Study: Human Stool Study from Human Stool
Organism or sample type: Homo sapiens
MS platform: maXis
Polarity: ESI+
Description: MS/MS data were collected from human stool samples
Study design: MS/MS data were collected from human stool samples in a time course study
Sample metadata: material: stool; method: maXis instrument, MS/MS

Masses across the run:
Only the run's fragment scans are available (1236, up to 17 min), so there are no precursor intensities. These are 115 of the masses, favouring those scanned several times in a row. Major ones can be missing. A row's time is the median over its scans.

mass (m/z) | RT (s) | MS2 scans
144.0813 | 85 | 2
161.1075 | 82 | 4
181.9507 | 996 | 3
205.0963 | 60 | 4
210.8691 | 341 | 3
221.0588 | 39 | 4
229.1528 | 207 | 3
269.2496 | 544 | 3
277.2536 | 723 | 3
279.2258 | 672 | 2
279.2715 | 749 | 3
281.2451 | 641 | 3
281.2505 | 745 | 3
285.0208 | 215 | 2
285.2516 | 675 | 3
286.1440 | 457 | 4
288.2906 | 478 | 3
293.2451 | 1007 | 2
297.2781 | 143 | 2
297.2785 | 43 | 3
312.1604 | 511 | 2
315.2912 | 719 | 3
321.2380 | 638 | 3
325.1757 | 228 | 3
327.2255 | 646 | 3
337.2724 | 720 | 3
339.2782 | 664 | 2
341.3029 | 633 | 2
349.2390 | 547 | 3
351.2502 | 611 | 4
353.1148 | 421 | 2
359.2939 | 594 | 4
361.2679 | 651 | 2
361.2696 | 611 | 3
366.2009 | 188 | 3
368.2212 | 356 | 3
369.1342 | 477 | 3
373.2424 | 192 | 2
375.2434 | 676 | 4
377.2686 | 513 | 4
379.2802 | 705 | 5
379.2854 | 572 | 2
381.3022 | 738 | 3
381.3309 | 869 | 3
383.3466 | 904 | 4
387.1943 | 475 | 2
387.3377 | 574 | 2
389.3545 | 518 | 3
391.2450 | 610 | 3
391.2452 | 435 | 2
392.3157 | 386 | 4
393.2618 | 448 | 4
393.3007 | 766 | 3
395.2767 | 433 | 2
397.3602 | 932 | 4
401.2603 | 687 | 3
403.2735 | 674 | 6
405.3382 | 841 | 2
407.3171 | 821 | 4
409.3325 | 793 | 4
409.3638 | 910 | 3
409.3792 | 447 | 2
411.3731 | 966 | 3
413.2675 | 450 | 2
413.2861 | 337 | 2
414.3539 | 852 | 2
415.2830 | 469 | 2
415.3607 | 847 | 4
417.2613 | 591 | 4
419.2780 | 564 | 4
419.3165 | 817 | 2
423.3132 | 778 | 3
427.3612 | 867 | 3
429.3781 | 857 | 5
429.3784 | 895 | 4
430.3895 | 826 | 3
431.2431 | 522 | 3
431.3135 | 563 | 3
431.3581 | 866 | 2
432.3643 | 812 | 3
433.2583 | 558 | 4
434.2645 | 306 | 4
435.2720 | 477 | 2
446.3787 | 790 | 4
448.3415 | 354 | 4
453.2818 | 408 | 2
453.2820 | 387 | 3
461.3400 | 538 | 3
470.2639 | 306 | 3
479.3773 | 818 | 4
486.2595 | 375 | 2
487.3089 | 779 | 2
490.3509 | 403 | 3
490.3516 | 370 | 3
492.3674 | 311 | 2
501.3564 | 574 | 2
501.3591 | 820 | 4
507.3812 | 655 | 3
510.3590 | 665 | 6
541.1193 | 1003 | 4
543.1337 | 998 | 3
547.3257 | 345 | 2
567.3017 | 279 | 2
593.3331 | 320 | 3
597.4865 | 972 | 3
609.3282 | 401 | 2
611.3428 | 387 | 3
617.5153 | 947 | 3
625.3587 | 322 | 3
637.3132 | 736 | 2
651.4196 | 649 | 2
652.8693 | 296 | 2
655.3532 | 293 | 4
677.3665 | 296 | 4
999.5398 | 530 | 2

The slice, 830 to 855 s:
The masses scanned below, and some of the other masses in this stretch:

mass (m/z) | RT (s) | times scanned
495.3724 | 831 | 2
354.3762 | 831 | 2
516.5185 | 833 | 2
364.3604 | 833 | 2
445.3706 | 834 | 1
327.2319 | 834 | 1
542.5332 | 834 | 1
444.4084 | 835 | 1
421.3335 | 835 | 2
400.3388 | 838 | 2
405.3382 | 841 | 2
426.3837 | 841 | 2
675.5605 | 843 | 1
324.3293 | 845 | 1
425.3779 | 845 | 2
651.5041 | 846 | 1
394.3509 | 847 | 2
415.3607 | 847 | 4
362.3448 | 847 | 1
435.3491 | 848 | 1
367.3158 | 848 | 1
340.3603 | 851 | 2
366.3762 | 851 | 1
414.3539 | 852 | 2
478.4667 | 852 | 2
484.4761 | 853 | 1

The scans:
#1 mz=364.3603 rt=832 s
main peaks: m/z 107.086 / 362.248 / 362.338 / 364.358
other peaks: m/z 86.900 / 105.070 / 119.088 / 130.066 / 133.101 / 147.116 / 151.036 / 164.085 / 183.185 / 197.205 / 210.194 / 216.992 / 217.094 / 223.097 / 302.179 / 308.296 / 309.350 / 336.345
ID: Ion formula C24H46NO+; adduct and structure open. This scan alone may not settle the call.

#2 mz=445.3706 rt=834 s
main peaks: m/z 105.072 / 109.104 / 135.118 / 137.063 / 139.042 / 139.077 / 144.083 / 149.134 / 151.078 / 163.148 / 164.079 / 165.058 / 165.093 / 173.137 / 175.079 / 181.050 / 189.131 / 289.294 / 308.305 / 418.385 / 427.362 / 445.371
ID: Tentative composition C29H49O3+.

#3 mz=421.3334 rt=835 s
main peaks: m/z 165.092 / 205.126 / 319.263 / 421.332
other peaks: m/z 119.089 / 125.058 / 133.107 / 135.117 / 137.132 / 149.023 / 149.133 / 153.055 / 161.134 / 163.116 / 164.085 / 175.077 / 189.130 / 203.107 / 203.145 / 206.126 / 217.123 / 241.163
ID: Ranked ion formulas (unconfirmed): C26H45O4+, score 0.67. If C26H45O4+: assigned ions: 319.263 C21H35O2+, 217.123 C14H17O2+, 203.145 C14H19O+, 203.107 C13H15O2+, 189.130 C13H17O+, 175.077 C11H11O2+, 165.092 C10H13O2+, 161.134 C12H17+, 153.055 C8H9O3+, 149.133 C11H17+, 149.023 C8H5O3+, 137.132 C10H17+, 135.117 C10H15+, 125.058 C7H9O2+.

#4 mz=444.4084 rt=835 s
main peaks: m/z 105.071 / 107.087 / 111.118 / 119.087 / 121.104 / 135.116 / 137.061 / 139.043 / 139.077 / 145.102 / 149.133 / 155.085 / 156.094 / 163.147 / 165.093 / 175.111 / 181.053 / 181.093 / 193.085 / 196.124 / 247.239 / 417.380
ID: By mass alone: 111.118 C8H15+, 107.087 C8H11+. Ranked ion formulas (unconfirmed): C26H54NO4+, score 0.44.

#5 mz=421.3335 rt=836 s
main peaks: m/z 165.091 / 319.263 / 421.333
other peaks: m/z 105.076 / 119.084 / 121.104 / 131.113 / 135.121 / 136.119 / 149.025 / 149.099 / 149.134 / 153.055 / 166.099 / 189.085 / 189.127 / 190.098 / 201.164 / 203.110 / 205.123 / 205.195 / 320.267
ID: Tentative composition C26H45O4+. Estimated probability 0.53.
Structure candidates for C26H44O4 [M+H]+, most likely first: 0.09 CCCCCCCCCCCCCCCC(=O)OC1CC2OC(=O)C=C2C(C)(C)C1; 0.05 Obeticholic acid, CCC1C(O)C2C3CCC(C(C)CCC(=O)O)C3(C)CCC2C2(C)CCC(O)CC12; 0.86 none of these
Assigned peaks: 119.084 = C9H11+; 149.025 = C8H5O3+; 149.134 = C11H17+; 153.055 = C8H9O3+; 165.091 = C10H13O2+; 189.127 = C13H17O+; 201.164 = C15H21+; 205.123 = C13H17O2+; 205.195 = C15H25+; 319.263 = C21H35O2+; 421.333 = C26H45O4+ (precursor)

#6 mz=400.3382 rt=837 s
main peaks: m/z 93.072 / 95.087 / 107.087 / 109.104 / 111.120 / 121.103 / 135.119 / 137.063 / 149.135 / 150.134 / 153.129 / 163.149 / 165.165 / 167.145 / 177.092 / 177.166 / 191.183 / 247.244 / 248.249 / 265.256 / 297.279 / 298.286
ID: By mass alone: 167.145 C11H19O+, 165.165 C12H21+, 135.119 C10H15+, 121.103 C9H13+, 107.087 C8H11+, 95.087 C7H11+, 93.072 C7H9+.

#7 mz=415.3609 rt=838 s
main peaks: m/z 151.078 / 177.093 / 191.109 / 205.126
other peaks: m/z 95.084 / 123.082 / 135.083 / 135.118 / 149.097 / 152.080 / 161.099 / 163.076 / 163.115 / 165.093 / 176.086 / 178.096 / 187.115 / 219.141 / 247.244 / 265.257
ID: Tentative composition C28H47O2+. Estimated probability 0.87. Class: Prenol lipids.
Structure candidates for C28H46O2 [M+H]+, most likely first: 0.14 CC(C)=CCCC(C)CCCC(C)CCCC1(C)CCc2cc(O)c(C)c(C)c2O1; 0.13 CC(C)=CCCC(C)CCCC(C)CCCC1(C)CCc2c(C)c(O)cc(C)c2O1; 0.73 none of these
Assigned peaks: 123.082 = C8H11O+; 135.118 = C10H15+; 149.097 = C10H13O+; 151.078 = C9H11O2+; 161.099 = C11H13O+; 163.076 = C10H11O2+; 165.093 = C10H13O2+; 177.093 = C11H13O2+; 191.109 = C12H15O2+; 219.141 = C14H19O2+; 247.244 = C18H31+; 265.257 = C18H33O+

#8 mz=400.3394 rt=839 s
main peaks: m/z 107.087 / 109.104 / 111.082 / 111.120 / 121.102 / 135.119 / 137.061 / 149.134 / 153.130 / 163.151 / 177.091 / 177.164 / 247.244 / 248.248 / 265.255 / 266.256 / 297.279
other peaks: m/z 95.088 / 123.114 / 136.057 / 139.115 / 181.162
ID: By mass alone: 149.134 C11H17+, 121.102 C9H13+, 107.087 C8H11+. Ranked ion formulas (unconfirmed): C23H46NO4+, score 0.11.

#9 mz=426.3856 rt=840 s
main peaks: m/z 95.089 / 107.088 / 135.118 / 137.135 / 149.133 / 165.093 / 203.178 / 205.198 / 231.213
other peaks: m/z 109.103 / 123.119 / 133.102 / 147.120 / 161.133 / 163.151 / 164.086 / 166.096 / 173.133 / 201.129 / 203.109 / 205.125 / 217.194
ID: Tentative composition C30H49O+. What was isolated is the M+1 isotope of that ion.

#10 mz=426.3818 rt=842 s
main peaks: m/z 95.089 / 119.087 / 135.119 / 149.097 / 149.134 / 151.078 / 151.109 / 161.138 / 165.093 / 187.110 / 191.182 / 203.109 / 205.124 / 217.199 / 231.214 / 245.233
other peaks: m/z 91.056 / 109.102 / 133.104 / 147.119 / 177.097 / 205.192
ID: Tentative composition C30H49O+. What was isolated is the M+1 isotope of that ion.

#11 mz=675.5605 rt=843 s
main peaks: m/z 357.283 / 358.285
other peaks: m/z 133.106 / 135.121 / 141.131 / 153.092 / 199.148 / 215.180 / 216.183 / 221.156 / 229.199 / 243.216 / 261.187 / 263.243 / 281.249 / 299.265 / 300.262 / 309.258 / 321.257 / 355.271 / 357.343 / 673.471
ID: Tentative composition C42H75O6+. Estimated probability 0.53.
Assigned peaks: 153.092 = C9H13O2+; 199.148 = C15H19+; 215.180 = C16H23+; 221.156 = C14H21O2+; 261.187 = C17H25O2+; 281.249 = C18H33O2+; 309.258 = C23H33+; 321.257 = C24H33+; 357.283 = C24H37O2+

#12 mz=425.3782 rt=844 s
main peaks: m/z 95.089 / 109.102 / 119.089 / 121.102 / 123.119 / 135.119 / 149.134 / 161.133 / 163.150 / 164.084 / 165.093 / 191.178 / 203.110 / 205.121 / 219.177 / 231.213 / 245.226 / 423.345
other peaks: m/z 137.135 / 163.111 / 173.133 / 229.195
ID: Ion formula C30H49O+; adduct and structure open. Estimated probability 0.97. Class: Prenol lipids.
Structure candidates for C30H48O [M+H]+, most likely first: 0.16 Lupenone, C=C(C)C1CCC2(C)CCC3(C)C(CCC4C5(C)CCC(=O)C(C)(C)C5CCC43C)C12; 0.84 none of these
Assigned peaks: 109.102 = C8H13+; 121.102 = C9H13+; 123.119 = C9H15+; 135.119 = C10H15+; 137.135 = C10H17+; 149.134 = C11H17+; 161.133 = C12H17+; 163.111 = C11H15O+; 163.150 = C12H19+; 173.133 = C13H17+; 191.178 = C14H23+; 219.177 = C15H23O+; 229.195 = C17H25+; 231.213 = C17H27+; 245.226 = C18H29+

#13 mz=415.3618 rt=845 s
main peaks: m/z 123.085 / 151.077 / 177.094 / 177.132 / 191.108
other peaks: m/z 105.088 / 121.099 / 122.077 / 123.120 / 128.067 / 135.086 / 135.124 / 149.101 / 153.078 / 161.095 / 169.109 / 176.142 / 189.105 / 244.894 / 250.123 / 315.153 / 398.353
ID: Tentative composition C28H47O2+. This scan alone may not settle the call. Much of the strong signal is not assigned to this ion.

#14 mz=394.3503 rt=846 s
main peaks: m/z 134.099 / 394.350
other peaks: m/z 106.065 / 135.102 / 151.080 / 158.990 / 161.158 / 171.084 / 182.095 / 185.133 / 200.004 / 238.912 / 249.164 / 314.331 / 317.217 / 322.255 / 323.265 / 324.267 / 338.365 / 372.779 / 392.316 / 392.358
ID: Tentative composition C28H44N+.

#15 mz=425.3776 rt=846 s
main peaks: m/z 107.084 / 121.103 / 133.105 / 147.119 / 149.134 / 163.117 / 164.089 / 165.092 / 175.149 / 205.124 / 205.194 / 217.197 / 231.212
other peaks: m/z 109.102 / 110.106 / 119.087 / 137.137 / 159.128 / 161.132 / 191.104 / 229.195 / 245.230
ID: Tentative composition C30H49O+.

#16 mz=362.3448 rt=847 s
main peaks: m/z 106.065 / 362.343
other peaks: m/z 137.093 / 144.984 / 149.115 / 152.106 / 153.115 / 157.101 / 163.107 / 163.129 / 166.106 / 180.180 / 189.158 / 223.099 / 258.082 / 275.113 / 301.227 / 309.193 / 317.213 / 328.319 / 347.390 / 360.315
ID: Tentative composition C24H44NO+. This scan alone may not settle the call.

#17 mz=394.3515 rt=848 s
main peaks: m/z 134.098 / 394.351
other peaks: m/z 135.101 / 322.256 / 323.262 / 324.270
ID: Tentatively DODPA, CC(C)(C)CC(C)(C)c1ccc(Nc2ccc(C(C)(C)CC(C)(C)C)cc2)cc1 (C28H43N, [M+H]+). This scan alone may not settle the call. Estimated probability 0.65.
Structure candidates for C28H43N [M+H]+, most likely first: 0.65 DODPA, CC(C)(C)CC(C)(C)c1ccc(Nc2ccc(C(C)(C)CC(C)(C)C)cc2)cc1; 0.11 CCCCCC(C)(C)c1ccc(Nc2ccc(C(C)(C)CCCCC)cc2)cc1; 0.04 CCC(C)(C)C(C)(C)c1ccc(Nc2ccc(C(C)(C)C(C)(C)CC)cc2)cc1; 0.20 none of these
Assigned peaks: 134.098 = C9H12N+; 322.256 = C23H32N+; 324.270 = C23H34N+; 394.351 = C28H44N+ (precursor)

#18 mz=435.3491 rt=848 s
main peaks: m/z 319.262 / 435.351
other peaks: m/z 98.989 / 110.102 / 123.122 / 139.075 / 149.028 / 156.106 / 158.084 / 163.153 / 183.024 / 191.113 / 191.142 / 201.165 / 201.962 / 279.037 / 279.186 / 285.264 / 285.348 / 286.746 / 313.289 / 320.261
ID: Unassigned.

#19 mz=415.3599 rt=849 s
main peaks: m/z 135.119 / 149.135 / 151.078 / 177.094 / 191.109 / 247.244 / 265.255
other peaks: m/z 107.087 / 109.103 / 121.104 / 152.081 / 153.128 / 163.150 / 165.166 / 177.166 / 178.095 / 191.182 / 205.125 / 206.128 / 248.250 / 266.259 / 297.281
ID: Tentative composition C28H47O2+. This scan alone may not settle the call. Estimated probability 0.67.
Structure candidates for C28H46O2 [M+H]+, most likely first: 0.10 CC(C)=CCCC(C)CCCC(C)CCCC1(C)CCc2cc(O)c(C)c(C)c2O1; 0.04 CC(C)=CCCC(C)CCCC(C)CCCC1(C)CCc2c(C)c(O)cc(C)c2O1; 0.86 none of these
Assigned peaks: 107.087 = C8H11+; 109.103 = C8H13+; 135.119 = C10H15+; 151.078 = C9H11O2+; 153.128 = C10H17O+; 163.150 = C12H19+; 165.166 = C12H21+; 177.094 = C11H13O2+; 177.166 = C13H21+; 191.109 = C12H15O2+; 191.182 = C14H23+; 205.125 = C13H17O2+; 247.244 = C18H31+; 265.255 = C18H33O+; 297.281 = C19H37O2+

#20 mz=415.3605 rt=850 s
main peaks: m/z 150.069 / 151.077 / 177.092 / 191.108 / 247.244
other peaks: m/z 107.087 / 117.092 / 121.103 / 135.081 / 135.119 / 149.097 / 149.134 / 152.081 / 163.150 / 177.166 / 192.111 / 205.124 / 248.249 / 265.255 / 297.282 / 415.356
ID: Ranked ion formulas (unconfirmed): C28H47O2+, score 0.61. If C28H47O2+: peaks explained: 297.282 C19H37O2+, 265.255 C18H33O+, 247.244 C18H31+, 205.124 C13H17O2+, 191.108 C12H15O2+, 177.166 C13H21+, 177.092 C11H13O2+, 163.150 C12H19+, 151.077 C9H11O2+, 149.134 C11H17+, 149.097 C10H13O+, 135.119 C10H15+, 135.081 C9H11O+, 121.103 C9H13+, 117.092 C6H13O2+, 107.087 C8H11+.

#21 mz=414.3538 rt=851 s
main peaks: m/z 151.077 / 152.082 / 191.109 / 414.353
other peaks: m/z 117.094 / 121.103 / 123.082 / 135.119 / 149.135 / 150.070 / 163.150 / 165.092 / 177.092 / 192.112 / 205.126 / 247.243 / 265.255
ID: By mass alone: 135.119 C10H15+, 121.103 C9H13+.

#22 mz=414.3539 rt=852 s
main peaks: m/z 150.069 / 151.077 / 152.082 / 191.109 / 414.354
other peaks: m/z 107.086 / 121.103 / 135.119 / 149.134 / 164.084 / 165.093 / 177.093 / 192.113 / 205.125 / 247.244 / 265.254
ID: By mass alone: 149.134 C11H17+, 135.119 C10H15+.

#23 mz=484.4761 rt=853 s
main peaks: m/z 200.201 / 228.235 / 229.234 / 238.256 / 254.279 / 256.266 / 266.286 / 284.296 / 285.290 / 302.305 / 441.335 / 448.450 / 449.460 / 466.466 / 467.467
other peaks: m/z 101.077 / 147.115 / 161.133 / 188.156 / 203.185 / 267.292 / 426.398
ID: Likely the lipid Cer 30:0;O2 (C30H61NO3, [M+H]+). Estimated probability 0.74.
Assigned peaks: 161.133 = C12H17+; 200.201 = C12H26NO+; 228.235 = C14H30NO+; 238.256 = C16H32N+; 256.266 = C16H34NO+; 266.286 = C18H36N+; 284.296 = C18H38NO+; 302.305 = C18H40NO2+; 426.398 = C26H52NO3+; 448.450 = C30H58NO+; 466.466 = C30H60NO2+

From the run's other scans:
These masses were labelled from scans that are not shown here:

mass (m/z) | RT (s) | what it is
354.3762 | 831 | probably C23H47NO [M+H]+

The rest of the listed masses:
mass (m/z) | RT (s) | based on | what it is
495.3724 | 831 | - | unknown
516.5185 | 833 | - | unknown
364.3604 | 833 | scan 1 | probably C24H46NO+
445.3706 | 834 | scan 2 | tentatively C29H49O3+
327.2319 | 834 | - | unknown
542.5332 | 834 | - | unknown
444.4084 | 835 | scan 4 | unknown
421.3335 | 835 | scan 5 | tentatively C26H45O4+
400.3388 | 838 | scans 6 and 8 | unknown
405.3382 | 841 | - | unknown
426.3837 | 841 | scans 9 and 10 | perhaps an isotope peak of C30H49O+
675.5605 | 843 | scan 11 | tentatively C42H75O6+
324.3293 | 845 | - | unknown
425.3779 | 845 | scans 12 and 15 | C30H49O+
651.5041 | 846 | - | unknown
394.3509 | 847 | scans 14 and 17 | tentatively DODPA, C28H43N [M+H]+, usually a lab contaminant
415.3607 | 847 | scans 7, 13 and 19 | tentatively C28H47O2+
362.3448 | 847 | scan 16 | tentatively C24H44NO+
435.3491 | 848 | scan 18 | unknown
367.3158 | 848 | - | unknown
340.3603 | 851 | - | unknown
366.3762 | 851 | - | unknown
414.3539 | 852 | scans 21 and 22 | unknown
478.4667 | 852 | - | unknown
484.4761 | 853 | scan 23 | likely Cer 30:0;O2, C30H61NO3 [M+H]+